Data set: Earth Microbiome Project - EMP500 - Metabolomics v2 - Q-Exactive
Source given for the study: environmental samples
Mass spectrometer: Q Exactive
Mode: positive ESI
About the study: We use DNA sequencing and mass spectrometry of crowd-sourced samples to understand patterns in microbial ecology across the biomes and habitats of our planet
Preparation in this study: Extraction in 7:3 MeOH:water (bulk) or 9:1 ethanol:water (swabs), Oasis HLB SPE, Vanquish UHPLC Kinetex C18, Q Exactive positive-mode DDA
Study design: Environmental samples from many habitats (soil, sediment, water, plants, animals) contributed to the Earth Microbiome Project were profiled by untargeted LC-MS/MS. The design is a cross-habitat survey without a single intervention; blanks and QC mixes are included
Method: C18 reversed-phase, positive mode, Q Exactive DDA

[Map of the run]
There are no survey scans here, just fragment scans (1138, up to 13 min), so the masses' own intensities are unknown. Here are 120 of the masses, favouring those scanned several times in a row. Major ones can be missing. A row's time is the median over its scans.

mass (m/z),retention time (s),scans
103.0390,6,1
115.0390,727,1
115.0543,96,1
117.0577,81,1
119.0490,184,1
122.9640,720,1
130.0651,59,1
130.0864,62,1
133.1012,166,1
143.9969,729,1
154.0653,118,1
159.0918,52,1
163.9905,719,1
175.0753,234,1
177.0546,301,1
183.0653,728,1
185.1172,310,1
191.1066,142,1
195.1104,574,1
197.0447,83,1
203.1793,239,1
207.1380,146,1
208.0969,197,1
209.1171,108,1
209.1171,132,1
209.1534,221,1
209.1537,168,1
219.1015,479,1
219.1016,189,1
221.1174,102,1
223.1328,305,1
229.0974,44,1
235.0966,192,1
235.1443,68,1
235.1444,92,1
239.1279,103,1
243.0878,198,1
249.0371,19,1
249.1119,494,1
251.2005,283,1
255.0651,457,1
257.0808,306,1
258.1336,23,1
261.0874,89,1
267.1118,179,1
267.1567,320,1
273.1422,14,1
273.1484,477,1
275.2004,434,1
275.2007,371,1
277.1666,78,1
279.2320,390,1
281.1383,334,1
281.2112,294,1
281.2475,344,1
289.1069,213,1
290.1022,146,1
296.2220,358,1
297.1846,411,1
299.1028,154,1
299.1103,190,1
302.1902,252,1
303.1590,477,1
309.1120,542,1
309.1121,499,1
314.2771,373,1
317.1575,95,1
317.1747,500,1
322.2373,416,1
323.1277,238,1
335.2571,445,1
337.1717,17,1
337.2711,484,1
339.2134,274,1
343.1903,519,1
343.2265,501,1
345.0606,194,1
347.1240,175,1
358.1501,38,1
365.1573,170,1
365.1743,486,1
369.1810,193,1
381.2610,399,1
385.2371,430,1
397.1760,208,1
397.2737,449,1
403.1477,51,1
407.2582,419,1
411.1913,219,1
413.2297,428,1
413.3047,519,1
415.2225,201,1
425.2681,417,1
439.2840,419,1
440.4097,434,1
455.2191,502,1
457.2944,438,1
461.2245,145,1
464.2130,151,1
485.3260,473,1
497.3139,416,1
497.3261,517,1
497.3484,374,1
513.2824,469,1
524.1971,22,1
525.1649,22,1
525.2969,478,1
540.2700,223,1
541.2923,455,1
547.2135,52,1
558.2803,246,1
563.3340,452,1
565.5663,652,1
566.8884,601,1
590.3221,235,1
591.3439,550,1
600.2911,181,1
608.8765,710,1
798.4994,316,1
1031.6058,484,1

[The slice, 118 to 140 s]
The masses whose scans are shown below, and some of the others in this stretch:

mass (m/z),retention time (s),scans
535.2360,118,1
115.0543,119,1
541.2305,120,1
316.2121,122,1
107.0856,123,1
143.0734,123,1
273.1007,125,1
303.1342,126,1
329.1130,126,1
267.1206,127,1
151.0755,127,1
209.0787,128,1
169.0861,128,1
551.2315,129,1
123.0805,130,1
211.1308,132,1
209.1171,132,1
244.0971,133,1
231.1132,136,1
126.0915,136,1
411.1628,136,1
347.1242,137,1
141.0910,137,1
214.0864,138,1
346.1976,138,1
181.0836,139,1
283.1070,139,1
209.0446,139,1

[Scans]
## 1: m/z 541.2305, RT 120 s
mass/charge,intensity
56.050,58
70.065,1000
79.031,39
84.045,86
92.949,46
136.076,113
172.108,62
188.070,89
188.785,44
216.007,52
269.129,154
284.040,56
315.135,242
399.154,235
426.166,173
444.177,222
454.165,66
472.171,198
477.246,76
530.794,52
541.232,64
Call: Likely formula C27H32N4O8 ([M+H]+, ion C27H33N4O8+). (p = 0.95). Likely class: Carboxylic acids and derivatives.
Peak assignments:
  541.232: precursor
  472.171: C23H26N3O8+ (loss of C4H7N)
  444.177: C22H26N3O7+ (loss of C5H7NO)
  426.166: C22H24N3O6+
  399.154: C21H23N2O6+
  284.040: C11H10NO8+
  269.129: C16H17N2O2+
  188.070: C11H10NO2+
  172.108: C7H14N3O2+
  136.076: C8H10NO+
  84.045: C4H6NO+
  70.065: C4H8N+
  56.050: C3H6N+
Chance of each structure for C27H32N4O8 [M+H]+:
  CC(O)C1NC(=O)C(NC(=O)C2CCCN2)Cc2ccc(O)c(c2)Oc2ccc(cc2)CC(C(=O)O)NC1=O (in silico): 12%
  other: 88%

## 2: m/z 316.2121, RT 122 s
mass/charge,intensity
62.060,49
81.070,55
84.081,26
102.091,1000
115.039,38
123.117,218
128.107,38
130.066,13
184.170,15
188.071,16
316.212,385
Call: Likely formula C16H29NO5 ([M+H]+, ion C16H30NO5+). (p = 0.91).
Peak assignments:
  316.212: precursor
  123.117: C9H15+
  102.091: C5H12NO+
  81.070: C6H9+
  62.060: C2H8NO+
Chance of each structure for C16H29NO5 [M+H]+:
  COC(=O)CCC(=O)OCCN1C(C)(C)CC(O)CC1(C)C: 11%
  CC1(C)CC(OC(=O)CCCC(=O)O)CC(C)(C)N1CCO (in silico): 3%
  COC(=O)CCC(=O)OC1CC(C)(C)N(CCO)C(C)(C)C1 (in silico): 3%
  other: 83%

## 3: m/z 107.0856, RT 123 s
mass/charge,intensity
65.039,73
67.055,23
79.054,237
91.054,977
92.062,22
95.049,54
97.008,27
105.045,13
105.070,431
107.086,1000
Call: The ion is C8H11+. (p = 1.00).
Peak assignments:
  107.086: precursor
  91.054: C7H7+ (loss of CH4)
  79.054: C6H7+ (loss of C2H4)
  65.039: C5H5+ (loss of C3H6)

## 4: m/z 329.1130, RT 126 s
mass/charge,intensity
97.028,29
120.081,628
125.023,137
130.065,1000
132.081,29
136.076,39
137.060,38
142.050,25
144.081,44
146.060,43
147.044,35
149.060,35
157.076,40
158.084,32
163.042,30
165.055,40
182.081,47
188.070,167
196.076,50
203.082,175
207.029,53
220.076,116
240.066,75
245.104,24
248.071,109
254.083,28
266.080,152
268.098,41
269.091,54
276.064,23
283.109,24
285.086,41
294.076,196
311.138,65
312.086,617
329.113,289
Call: Likely formula C17H16N2O5 ([M+H]+, ion C17H17N2O5+). (p = 0.92).
Peak assignments:
  329.113: precursor
  312.086: C17H14NO5+ (loss of NH3)
  294.076: C17H12NO4+ (loss of H2O + NH3)
  285.086: C15H13N2O4+ (loss of C2H4O)
  268.098: C16H14NO3+ (loss of CH3NO2)
  266.080: C16H12NO3+ (loss of CH5NO2)
  248.071: C16H10NO2+
  240.066: C14H10NO3+ (loss of C3H7NO2)
  220.076: C15H10NO+
  207.029: C10H7O5+
  203.082: C11H11N2O2+
  196.076: C13H10NO+
  188.070: C11H10NO2+
  182.081: C9H12NO3+
  165.055: C9H9O3+
  157.076: C10H9N2+
  146.060: C9H8NO+
  144.081: C10H10N+
  130.065: C9H8N+
  125.023: C6H5O3+
  120.081: C8H10N+

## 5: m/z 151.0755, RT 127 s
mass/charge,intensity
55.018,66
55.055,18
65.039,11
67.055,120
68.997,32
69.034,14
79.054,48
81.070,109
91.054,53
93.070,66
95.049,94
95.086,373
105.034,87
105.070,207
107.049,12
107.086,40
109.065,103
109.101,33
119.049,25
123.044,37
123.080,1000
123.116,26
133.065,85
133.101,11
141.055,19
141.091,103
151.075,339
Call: The ion is C9H11O2+. (p = 1.00).
Peak assignments:
  151.075: precursor
  133.065: C9H9O+ (loss of H2O)
  123.080: C8H11O+ (loss of CO)
  109.065: C7H9O+ (loss of C2H2O)
  107.086: C8H11+ (loss of CO2)
  105.070: C8H9+ (loss of CH2O2)
  105.034: C7H5O+ (loss of C2H6O)
  95.086: C7H11+ (loss of C2O2)
  95.049: C6H7O+ (loss of C3H4O)
  93.070: C7H9+ (loss of C2H2O2)
  91.054: C7H7+ (loss of C2H4O2)
  81.070: C6H9+ (loss of C3H2O2)
  79.054: C6H7+ (loss of C3H4O2)
  67.055: C5H7+ (loss of C4H4O2)
  55.018: C3H3O+ (loss of C6H8O)

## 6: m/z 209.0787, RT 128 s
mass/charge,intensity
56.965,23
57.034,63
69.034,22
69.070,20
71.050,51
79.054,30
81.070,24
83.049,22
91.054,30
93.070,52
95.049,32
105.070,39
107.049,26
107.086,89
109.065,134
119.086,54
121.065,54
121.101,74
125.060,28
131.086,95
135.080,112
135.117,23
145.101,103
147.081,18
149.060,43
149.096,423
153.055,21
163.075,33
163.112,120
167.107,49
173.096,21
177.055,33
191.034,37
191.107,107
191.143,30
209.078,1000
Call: Low-mass fragments fit 125.060 C7H9O2+, 109.065 C7H9O+, 107.086 C8H11+, 95.049 C6H7O+, 93.070 C7H9+, 83.049 C5H7O+, 81.070 C6H9+, 79.054 C6H7+, 71.050 C4H7O+, 69.034 C4H5O+, 57.034 C3H5O+.

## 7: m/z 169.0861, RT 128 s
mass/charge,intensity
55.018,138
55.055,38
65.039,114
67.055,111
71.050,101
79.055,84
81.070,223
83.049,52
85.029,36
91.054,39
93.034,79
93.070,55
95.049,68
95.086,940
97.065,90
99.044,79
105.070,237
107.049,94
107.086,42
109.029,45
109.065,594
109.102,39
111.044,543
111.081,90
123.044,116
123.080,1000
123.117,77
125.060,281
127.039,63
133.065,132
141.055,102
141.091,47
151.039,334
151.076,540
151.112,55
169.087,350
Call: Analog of Terrein (CCCC1CC(=O)C(=O)C1=O); mass difference +14.0157, +CH2. 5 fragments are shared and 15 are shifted. Ion C9H13O3+, neutral C9H12O3. The scaffold is a hypothesis.
Peak assignments:
  169.087: precursor
  151.076: C9H11O2+ (loss of H2O)
  141.091: C8H13O2+ (loss of CO)
  133.065: C9H9O+ (loss of 2 H2O)
  125.060: C7H9O2+ (loss of C2H4O)
  123.080: C8H11O+ (loss of CH2O2)
  123.044: C7H7O2+ (loss of C2H6O)
  111.081: C7H11O+ (loss of C2H2O2)
  111.044: C6H7O2+ (loss of C3H6O)
  109.065: C7H9O+ (loss of C2H4O2)
  109.029: C6H5O2+ (loss of C3H8O)
  107.086: C8H11+ (loss of CH2O3)
  107.049: C7H7O+ (loss of C2H6O2)
  105.070: C8H9+ (loss of CH2O2 + H2O)
  99.044: C5H7O2+ (loss of C4H6O)
  97.065: C6H9O+ (loss of C3H4O2)
  95.086: C7H11+ (loss of C2H2O3)
  95.049: C6H7O+ (loss of C3H6O2)
  93.070: C7H9+ (loss of C2H4O3)
  91.054: C7H7+ (loss of C2H6O3)
  85.029: C4H5O2+ (loss of C5H8O)
  83.049: C5H7O+ (loss of C4H6O2)
  81.070: C6H9+ (loss of C3H4O3)
  79.055: C6H7+ (loss of C3H6O3)
  71.050: C4H7O+ (loss of C5H6O2)
  67.055: C5H7+
  65.039: C5H5+
  55.055: C4H7+
  55.018: C3H3O+

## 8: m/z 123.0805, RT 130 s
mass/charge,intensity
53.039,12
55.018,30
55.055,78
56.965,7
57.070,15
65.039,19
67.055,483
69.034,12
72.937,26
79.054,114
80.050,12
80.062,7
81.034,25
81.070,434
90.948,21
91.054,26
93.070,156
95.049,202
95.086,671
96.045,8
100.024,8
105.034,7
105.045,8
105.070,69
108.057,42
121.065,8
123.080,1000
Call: The ion is C8H11O+. (p = 1.00).
Peak assignments:
  123.080: precursor
  105.070: C8H9+ (loss of H2O)
  95.086: C7H11+ (loss of CO)
  95.049: C6H7O+ (loss of C2H4)
  93.070: C7H9+ (loss of CH2O)
  81.070: C6H9+ (loss of C2H2O)
  79.054: C6H7+ (loss of C2H4O)
  67.055: C5H7+ (loss of C3H4O)
  55.055: C4H7+ (loss of C4H4O)
  55.018: C3H3O+ (loss of C5H8)

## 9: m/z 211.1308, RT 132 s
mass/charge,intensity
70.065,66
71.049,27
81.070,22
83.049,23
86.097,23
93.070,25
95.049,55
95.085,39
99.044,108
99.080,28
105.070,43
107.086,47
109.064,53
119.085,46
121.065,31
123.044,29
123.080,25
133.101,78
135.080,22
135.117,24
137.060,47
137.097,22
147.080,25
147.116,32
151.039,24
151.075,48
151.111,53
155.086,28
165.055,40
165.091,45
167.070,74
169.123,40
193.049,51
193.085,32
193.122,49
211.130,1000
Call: Low-mass fragments fit 169.123 C10H17O2+, 165.091 C10H13O2+, 151.111 C10H15O+, 147.116 C11H15+, 135.117 C10H15+, 135.080 C9H11O+, 123.080 C8H11O+, 123.044 C7H7O2+, 109.064 C7H9O+, 99.080 C6H11O+, 86.097 C5H12N+, 71.049 C4H7O+. Possible markers: 86.097 (leucine or isoleucine immonium).

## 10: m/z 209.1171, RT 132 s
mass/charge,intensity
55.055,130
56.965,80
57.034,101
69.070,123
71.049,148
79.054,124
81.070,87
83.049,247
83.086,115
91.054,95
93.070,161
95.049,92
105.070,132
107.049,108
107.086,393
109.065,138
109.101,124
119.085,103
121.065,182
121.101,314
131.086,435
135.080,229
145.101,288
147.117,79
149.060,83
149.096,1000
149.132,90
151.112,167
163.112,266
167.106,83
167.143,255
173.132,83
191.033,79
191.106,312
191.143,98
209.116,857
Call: The ion is C12H17O3+. (p = 1.00).
Peak assignments:
  209.116: precursor
  191.106: C12H15O2+ (loss of H2O)
  167.106: C10H15O2+ (loss of C2H2O)
  163.112: C11H15O+ (loss of CH2O2)
  151.112: C10H15O+ (loss of C2H2O2)
  149.096: C10H13O+ (loss of C2H4O2)
  149.060: C9H9O2+ (loss of C3H8O)
  147.117: C11H15+ (loss of CH2O3)
  145.101: C11H13+ (loss of CH2O2 + H2O)
  135.080: C9H11O+ (loss of C3H6O2)
  131.086: C10H11+ (loss of C2H6O3)
  121.101: C9H13+ (loss of C3H4O3)
  121.065: C8H9O+ (loss of C4H8O2)
  119.085: C9H11+ (loss of C3H6O3)
  109.101: C8H13+
  109.065: C7H9O+
  107.086: C8H11+
  107.049: C7H7O+
  105.070: C8H9+
  95.049: C6H7O+
  93.070: C7H9+
  91.054: C7H7+
  83.086: C6H11+
  83.049: C5H7O+
  81.070: C6H9+
  79.054: C6H7+
  71.049: C4H7O+
  69.070: C5H9+
  57.034: C3H5O+
  55.055: C4H7+

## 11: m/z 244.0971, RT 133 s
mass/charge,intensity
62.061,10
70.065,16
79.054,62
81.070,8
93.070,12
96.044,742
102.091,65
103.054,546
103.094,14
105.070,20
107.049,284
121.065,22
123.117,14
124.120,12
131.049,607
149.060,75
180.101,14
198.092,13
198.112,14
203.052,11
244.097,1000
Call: The ion is C14H14NO3+. (p = 0.94). Likely class: Phenylpropanoic acids.
Peak assignments:
  244.097: precursor
  149.060: C9H9O2+ (loss of C5H5NO)
  131.049: C9H7O+
  107.049: C7H7O+
  103.054: C8H7+
  96.044: C5H6NO+
  79.054: C6H7+

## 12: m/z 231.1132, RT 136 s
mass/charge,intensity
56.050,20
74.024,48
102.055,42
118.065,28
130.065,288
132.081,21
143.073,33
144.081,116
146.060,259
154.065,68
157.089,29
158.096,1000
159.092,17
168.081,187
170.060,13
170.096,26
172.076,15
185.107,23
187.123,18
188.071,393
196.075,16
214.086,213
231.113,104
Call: Neutral formula C13H14N2O2 ([M+H]+); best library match Tetrahydroharman-3-carboxylic acid, SMILES CC1NC(C(=O)O)Cc2c1[nH]c1ccccc21.
Peak assignments:
  231.113: precursor
  214.086: C13H12NO2+ (loss of NH3)
  196.075: C13H10NO+ (loss of H2O + NH3)
  188.071: C11H10NO2+ (loss of C2H5N)
  187.123: C12H15N2+ (loss of CO2)
  185.107: C12H13N2+ (loss of CH2O2)
  172.076: C11H10NO+ (loss of C2H5NO)
  170.096: C12H12N+ (loss of CH3NO2)
  170.060: C11H8NO+ (loss of C2H7NO)
  168.081: C12H10N+ (loss of CH5NO2)
  159.092: C10H11N2+ tryptophan immonium
  158.096: C11H12N+ (loss of C2H3NO2)
  154.065: C11H8N+ (loss of C2H7NO2)
  146.060: C9H8NO+ (loss of C4H7NO)
  144.081: C10H10N+ (loss of C3H5NO2)
  132.081: C9H10N+ (loss of C4H5NO2)
  130.065: C9H8N+ indolylmethyl (quinolinium)
  118.065: C8H8N+
  102.055: C4H8NO2+
  74.024: C2H4NO2+
  56.050: C3H6N+

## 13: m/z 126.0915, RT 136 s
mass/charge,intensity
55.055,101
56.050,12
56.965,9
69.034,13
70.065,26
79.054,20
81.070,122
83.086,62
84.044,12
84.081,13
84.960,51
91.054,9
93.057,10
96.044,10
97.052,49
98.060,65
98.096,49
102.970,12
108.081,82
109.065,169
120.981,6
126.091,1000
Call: Likely formula C7H11NO ([M+H]+, ion C7H12NO+). (p = 0.86).
Peak assignments:
  126.091: precursor
  109.065: C7H9O+ (loss of NH3)
  108.081: C7H10N+ (loss of H2O)
  98.096: C6H12N+ (loss of CO)
  98.060: C5H8NO+ (loss of C2H4)
  96.044: C5H6NO+ (loss of C2H6)
  91.054: C7H7+ (loss of H2O + NH3)
  84.081: C5H10N+ (loss of C2H2O)
  84.044: C4H6NO+ (loss of C3H6)
  83.086: C6H11+ (loss of HNCO)
  81.070: C6H9+ (loss of CH3NO)
  79.054: C6H7+ (loss of CH5NO)
  70.065: C4H8N+ (loss of C3H4O)
  69.034: C4H5O+ (loss of C3H7N)
  56.050: C3H6N+ (loss of C4H6O)
  55.055: C4H7+ (loss of C3H5NO)
Chance of each structure for C7H11NO [M+H]+:
  4-ethyl-3-methyl-1,2-dihydropyrrol-5-one, CCC1=C(C)CNC1=O: 17%
  4-propyl-1,2-dihydropyrrol-5-one, CCCC1=CCNC1=O: 8%
  other: 75%

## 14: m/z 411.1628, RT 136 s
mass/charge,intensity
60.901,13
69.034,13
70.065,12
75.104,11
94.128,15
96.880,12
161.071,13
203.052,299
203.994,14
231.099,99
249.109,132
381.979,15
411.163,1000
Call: Likely formula C18H28O9 ([M+Na]+, ion C18H28NaO9+). (p = 0.96).
Peak assignments:
  411.163: precursor
  249.109: C12H18NaO4+
  231.099: C12H16NaO3+
  203.052: C6H12NaO6+
  69.034: C4H5O+
Chance of each structure for C18H28O9 [M+Na]+:
  beta-Glucopyranosyl-11-hydroxyjasmonic acid, CC(C=CCC1C(=O)CCC1CC(=O)O)OC1OC(CO)C(O)C(O)C1O: 10%
  CC=CC(CC1C(=O)CCC1CC(=O)O)OC1OC(CO)C(O)C(O)C1O: 8%
  other: 82%

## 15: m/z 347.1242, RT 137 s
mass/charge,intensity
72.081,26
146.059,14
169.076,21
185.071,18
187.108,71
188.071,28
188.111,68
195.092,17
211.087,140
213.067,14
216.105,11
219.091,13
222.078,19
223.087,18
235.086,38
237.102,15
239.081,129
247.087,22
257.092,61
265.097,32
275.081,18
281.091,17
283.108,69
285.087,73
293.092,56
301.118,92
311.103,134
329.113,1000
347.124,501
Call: Likely formula C17H18N2O6 ([M+H]+, ion C17H19N2O6+). (p = 0.95). Likely class: Harmala alkaloids.
Peak assignments:
  347.124: precursor
  329.113: C17H17N2O5+ (loss of H2O)
  311.103: C17H15N2O4+ (loss of 2 H2O)
  301.118: C16H17N2O4+ (loss of CH2O2)
  293.092: C17H13N2O3+ (loss of 3 H2O)
  285.087: C15H13N2O4+ (loss of C2H6O2)
  283.108: C16H15N2O3+ (loss of CH2O2 + H2O)
  257.092: C14H13N2O3+ (loss of C3H6O3)
  239.081: C14H11N2O2+
  211.087: C13H11N2O+
Chance of each structure for C17H18N2O6 [M+H]+:
  O=C(O)c1cc2c([nH]c3ccccc32)c(C(O)CC(O)C(O)CO)n1 (in silico): 13%
  O=C(O)C(O)CC(O)C(O)C(O)c1nccc2c1[nH]c1ccccc12 (in silico): 4%
  other: 83%

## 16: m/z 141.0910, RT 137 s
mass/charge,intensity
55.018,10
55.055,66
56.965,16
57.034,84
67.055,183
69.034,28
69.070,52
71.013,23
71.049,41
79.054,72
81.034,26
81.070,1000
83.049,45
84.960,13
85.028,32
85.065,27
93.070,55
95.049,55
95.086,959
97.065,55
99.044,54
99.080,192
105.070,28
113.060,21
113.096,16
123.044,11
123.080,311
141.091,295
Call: The ion is C8H13O2+. (p = 1.00).
Peak assignments:
  141.091: precursor
  123.080: C8H11O+ (loss of H2O)
  99.080: C6H11O+ (loss of C2H2O)
  99.044: C5H7O2+ (loss of C3H6)
  97.065: C6H9O+ (loss of C2H4O)
  95.086: C7H11+ (loss of CH2O2)
  95.049: C6H7O+ (loss of C2H6O)
  93.070: C7H9+ (loss of CH4O2)
  83.049: C5H7O+ (loss of C3H6O)
  81.070: C6H9+ (loss of C2H4O2)
  79.054: C6H7+ (loss of C2H6O2)
  71.049: C4H7O+ (loss of C4H6O)
  69.070: C5H9+ (loss of C3H4O2)
  67.055: C5H7+ (loss of C3H6O2)
  57.034: C3H5O+ (loss of C5H8O)
  55.055: C4H7+ (loss of C4H6O2)

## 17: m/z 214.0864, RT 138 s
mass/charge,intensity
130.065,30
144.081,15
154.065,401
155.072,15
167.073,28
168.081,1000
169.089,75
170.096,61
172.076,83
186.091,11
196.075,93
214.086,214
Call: Elutes with scan 12, and together they fit one molecule, C13H14N2O2, as [M+H]+ there and [M+H-NH3]+ here. That would make the ion C13H12NO2+.
Peak assignments:
  214.086: precursor
  196.075: C13H10NO+ (loss of H2O)
  172.076: C11H10NO+ (loss of C2H2O)
  170.096: C12H12N+ (loss of CO2)
  168.081: C12H10N+ (loss of CH2O2)
  154.065: C11H8N+ (loss of C2H4O2)

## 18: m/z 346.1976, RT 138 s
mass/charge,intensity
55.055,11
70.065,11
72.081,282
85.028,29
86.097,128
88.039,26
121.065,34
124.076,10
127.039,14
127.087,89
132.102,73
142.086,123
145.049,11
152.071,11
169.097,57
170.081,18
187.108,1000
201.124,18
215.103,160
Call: [M+H]+ of C15H27N3O6; a weak lead is Asp-Val-Leu, CC(C)CC(NC(=O)C(NC(=O)C(N)CC(=O)O)C(C)C)C(=O)O or something close to it. (p = 0.51). Likely class: Polypeptides.
Peak assignments:
  215.103: C9H15N2O4+
  187.108: C8H15N2O3+
  169.097: C8H13N2O2+
  142.086: C7H12NO2+
  132.102: C6H14NO2+
  127.087: C6H11N2O+
  86.097: C5H12N+
  72.081: C4H10N+
Chance of each structure for C15H27N3O6 [M+H]+:
  Asp-Val-Leu, CC(C)CC(NC(=O)C(NC(=O)C(N)CC(=O)O)C(C)C)C(=O)O: 29%
  Asp-Val-Ile, CCC(C)C(NC(=O)C(NC(=O)C(N)CC(=O)O)C(C)C)C(=O)O: 12%
  other: 59%

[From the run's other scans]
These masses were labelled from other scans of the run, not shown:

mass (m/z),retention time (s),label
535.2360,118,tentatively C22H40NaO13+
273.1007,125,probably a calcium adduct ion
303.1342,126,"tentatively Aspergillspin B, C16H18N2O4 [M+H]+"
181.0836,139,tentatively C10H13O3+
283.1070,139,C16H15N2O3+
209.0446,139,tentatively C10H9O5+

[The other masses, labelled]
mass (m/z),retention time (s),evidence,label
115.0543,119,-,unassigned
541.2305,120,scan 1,probably C27H32N4O8 [M+H]+
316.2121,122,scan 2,probably C16H29NO5 [M+H]+
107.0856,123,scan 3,C8H11+
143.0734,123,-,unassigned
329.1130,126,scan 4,probably C17H16N2O5 [M+H]+
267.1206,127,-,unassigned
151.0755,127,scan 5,C9H11O2+
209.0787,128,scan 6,unassigned
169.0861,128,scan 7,C9H13O3+
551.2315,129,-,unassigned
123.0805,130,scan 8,C8H11O+
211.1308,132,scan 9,unassigned
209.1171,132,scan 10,C12H17O3+
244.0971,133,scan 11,C14H14NO3+
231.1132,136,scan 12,"putatively Tetrahydroharman-3-carboxylic acid, C13H14N2O2 [M+H]+"
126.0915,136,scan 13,probably C7H11NO [M+H]+
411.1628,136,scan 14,probably C18H28O9 [M+Na]+
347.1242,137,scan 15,probably C17H18N2O6 [M+H]+
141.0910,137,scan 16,C8H13O2+
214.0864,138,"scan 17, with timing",probably [M+H-NH3]+ of the molecule that gives 231.1132 (putatively Tetrahydroharman-3-carboxylic acid)
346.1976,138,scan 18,"tentatively Asp-Val-Leu or an isomer, C15H27N3O6 [M+H]+"

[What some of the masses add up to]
- At 136 s, 2 masses probably come from one molecule, putatively Tetrahydroharman-3-carboxylic acid (C13H14N2O2): 231.1132 [M+H]+ and 214.0864 [M+H-NH3]+.